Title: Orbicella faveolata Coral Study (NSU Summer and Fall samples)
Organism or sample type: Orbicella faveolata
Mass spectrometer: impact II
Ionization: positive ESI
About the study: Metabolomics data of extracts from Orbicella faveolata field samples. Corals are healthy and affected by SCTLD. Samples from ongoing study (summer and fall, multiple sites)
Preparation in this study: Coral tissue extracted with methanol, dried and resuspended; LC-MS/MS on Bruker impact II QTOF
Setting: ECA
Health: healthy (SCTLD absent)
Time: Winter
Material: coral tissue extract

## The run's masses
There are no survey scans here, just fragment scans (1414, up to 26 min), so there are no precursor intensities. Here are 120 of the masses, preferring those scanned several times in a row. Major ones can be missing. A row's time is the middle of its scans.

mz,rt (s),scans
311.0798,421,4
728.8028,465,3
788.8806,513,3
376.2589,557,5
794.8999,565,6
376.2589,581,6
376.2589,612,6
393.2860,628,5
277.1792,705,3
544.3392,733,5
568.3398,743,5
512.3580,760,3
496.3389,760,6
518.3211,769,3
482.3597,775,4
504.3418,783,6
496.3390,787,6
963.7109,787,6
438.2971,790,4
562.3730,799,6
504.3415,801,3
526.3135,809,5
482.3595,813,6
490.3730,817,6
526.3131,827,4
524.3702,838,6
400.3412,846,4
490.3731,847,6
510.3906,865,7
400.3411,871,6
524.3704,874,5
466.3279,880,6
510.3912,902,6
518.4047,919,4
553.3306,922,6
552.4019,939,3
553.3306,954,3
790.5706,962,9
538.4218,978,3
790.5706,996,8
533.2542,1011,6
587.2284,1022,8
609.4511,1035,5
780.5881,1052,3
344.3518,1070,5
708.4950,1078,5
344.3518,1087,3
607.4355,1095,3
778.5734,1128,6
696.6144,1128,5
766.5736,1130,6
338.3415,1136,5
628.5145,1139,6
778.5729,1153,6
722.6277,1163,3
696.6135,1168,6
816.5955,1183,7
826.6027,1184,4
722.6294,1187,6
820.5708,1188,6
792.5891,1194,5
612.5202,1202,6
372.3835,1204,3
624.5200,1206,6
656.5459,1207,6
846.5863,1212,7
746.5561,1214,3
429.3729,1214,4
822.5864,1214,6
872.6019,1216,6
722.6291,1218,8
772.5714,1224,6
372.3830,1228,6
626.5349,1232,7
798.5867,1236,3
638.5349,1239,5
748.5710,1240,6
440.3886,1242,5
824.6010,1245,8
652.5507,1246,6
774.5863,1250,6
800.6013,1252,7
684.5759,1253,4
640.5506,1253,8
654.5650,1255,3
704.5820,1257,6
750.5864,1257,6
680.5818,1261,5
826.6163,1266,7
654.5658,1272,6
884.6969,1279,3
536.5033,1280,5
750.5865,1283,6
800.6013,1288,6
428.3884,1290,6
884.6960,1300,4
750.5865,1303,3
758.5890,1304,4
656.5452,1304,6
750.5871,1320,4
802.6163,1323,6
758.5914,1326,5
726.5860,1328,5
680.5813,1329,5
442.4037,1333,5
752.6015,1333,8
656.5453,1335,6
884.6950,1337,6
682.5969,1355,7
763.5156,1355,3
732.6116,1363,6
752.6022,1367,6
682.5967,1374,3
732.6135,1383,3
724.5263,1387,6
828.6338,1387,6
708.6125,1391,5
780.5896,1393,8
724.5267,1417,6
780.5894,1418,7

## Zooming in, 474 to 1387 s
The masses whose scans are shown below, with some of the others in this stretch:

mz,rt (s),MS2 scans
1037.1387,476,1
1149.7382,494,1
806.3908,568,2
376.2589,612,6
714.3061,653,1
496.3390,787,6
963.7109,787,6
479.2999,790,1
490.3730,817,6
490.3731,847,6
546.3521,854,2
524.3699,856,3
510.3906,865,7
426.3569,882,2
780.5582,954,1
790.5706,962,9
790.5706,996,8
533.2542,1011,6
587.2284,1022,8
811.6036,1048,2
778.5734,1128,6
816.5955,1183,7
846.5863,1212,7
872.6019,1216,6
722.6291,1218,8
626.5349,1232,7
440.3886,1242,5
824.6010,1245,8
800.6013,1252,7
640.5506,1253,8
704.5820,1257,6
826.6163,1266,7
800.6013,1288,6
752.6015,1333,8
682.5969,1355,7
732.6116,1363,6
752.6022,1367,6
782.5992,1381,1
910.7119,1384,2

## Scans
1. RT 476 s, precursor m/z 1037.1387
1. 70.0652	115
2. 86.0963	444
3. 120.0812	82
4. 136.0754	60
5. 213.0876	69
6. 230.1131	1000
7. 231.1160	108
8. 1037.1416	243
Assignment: Low-mass fragments fit 136.0754 C8H10NO+, 120.0812 C8H10N+, 86.0963 C5H12N+, 70.0652 C4H8N+. Often a marker: 86.0963 (leucine or isoleucine immonium); isomers are possible. Formula: undetermined. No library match.

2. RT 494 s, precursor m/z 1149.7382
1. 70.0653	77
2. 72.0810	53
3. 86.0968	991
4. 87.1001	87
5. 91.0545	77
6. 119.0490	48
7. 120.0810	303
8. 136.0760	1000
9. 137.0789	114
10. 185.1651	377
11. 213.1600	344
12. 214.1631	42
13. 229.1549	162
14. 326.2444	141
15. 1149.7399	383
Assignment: Low-mass fragments fit 136.0760 C8H10NO+, 120.0810 C8H10N+, 91.0545 C7H7+, 86.0968 C5H12N+, 72.0810 C4H10N+, 70.0653 C4H8N+. Often a marker: 136.0760 (tyrosine immonium), 120.0810 (phenylalanine immonium), 86.0968 (leucine or isoleucine immonium); isomers are possible. Formula: undetermined. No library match.

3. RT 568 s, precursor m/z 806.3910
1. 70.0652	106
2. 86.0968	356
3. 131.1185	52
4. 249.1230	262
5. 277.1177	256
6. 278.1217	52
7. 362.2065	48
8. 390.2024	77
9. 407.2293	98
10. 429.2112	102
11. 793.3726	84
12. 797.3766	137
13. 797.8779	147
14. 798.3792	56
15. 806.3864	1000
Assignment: Low-mass fragments fit 86.0968 C5H12N+, 70.0652 C4H8N+. Often a marker: 86.0968 (leucine or isoleucine immonium), 70.0652 (proline immonium); isomers are possible. Formula: undetermined. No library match.

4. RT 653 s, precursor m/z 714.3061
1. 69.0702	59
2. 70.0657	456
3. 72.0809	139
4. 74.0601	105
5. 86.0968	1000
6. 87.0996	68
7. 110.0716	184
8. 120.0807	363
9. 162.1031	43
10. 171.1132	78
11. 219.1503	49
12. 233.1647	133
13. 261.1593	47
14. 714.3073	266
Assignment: Low-mass fragments fit 171.1132 C8H15N2O2+, 120.0807 C8H10N+, 86.0968 C5H12N+, 74.0601 C3H8NO+, 72.0809 C4H10N+, 70.0657 C4H8N+, 69.0702 C5H9+. Often a marker: 120.0807 (phenylalanine immonium), 86.0968 (leucine or isoleucine immonium), 70.0657 (proline immonium); isomers are possible. Candidate ion formulas, none certain: C32H48N3O15+ 0.29. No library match.

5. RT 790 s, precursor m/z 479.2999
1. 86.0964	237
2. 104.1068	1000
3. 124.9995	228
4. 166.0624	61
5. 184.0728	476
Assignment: Low-mass fragments fit 104.1068 C5H14NO+, 86.0964 C5H12N+. Often a marker: 104.1068 (choline); isomers are possible. Formula: undetermined. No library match.

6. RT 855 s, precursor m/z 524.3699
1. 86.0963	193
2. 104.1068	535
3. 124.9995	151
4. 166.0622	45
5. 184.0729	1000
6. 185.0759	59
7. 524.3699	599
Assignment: Level 3: LPC 18:0 | C26H54NO7P | [M+H]+.
Fragment ions:
524.3699 precursor
166.0622 C5H13NO3P+
124.9995 C2H6O4P+
104.1068 C5H14NO+
86.0963 C5H12N+

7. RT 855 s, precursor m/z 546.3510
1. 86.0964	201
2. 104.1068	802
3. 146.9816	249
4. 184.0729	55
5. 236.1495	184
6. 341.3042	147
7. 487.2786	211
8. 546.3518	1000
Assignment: Appears at about the same time as scan 6, and the two masses fit one molecule, C26H54NO7P, as [M+H]+ there and [M+Na]+ here. That would make the ion C26H54NNaO7P+.
Fragment ions:
546.3518 precursor
487.2786 C23H45NaO7P+ (loss of C3H9N)
341.3042 C21H41O3+
146.9816 C2H5NaO4P+
104.1068 C5H14NO+
86.0964 C5H12N+

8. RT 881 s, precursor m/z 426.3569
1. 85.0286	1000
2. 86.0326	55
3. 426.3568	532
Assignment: Ion formula C25H48NO4+; adduct and structure open. (p = 0.97). Likely class: Fatty Acyls. A better scan would help confirm this.
Fragment ions:
426.3568 precursor
85.0286 C4H5O2+

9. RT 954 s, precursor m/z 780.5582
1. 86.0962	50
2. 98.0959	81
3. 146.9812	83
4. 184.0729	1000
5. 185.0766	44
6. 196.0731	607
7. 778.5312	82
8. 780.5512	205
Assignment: Low-mass fragments fit 98.0959 C6H12N+, 86.0962 C5H12N+. Formula: undetermined. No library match.

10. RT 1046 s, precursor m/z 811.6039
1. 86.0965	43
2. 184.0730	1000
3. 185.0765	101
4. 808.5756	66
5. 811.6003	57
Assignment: Probably PC 38:4, C46H84NO8P, as [M+H]+. The selected precursor is its M+1 isotope peak. (p = 0.80)

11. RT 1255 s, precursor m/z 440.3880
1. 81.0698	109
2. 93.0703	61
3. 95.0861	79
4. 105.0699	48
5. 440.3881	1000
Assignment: Ion formula C30H50NO+; adduct and structure open. A better scan would help confirm this. (p = 0.97).
Fragment ions:
440.3881 precursor
105.0699 C8H9+
95.0861 C7H11+
93.0703 C7H9+
81.0698 C6H9+

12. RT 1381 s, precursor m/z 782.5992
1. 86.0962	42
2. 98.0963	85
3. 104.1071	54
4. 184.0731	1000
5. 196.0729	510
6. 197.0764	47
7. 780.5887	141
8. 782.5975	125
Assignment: Best ion formula, uncertain: C45H85NO7P+. (p = 0.85).
Fragment ions:
782.5975 precursor
196.0729 C6H15NO4P+
104.1071 C5H14NO+
98.0963 C6H12N+
86.0962 C5H12N+

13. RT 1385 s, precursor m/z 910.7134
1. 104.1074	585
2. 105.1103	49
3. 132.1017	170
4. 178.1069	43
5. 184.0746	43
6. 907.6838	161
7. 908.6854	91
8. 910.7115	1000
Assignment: Best ion formula, uncertain: C56H96NO8+.
Fragment ions:
910.7115 precursor
178.1069 C7H16NO4+
132.1017 C6H14NO2+
104.1074 C5H14NO+

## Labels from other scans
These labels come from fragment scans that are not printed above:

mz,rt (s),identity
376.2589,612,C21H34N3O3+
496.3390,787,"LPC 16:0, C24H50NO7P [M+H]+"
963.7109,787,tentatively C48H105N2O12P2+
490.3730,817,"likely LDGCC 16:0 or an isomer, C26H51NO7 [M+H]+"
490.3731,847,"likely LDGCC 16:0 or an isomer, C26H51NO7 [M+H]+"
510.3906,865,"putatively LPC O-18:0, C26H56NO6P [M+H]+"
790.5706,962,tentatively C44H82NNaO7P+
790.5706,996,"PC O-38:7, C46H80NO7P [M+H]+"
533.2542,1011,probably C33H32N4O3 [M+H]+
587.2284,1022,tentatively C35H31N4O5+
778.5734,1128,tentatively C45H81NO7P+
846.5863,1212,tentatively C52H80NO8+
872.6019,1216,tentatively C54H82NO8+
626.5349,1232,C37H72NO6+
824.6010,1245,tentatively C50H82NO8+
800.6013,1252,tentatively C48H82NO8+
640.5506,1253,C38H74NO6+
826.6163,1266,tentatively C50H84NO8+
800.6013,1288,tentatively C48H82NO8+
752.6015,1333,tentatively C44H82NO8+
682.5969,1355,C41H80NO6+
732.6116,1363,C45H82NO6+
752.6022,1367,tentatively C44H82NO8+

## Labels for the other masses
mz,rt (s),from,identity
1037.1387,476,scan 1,not assigned
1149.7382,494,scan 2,not assigned
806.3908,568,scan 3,not assigned
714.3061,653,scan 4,not assigned
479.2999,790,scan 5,not assigned
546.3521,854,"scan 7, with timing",probably [M+Na]+ of the molecule that gives 524.3699 (LPC 18:0)
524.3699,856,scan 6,"LPC 18:0, C26H54NO7P [M+H]+"
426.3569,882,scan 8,probably C25H48NO4+
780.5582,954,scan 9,not assigned
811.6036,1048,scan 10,perhaps an isotope peak of C46H85NO8P+
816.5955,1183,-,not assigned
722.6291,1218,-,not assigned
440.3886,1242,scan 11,probably C30H50NO+
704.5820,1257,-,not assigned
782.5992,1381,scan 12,tentatively C45H85NO7P+
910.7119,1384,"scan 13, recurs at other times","tentatively C56H96NO8+ (perhaps background, or a peak's tail)"

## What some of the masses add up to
- At 856 s, 2 masses probably come from one molecule, LPC 18:0 (C26H54NO7P): 524.3699 [M+H]+ and 546.3521 [M+Na]+.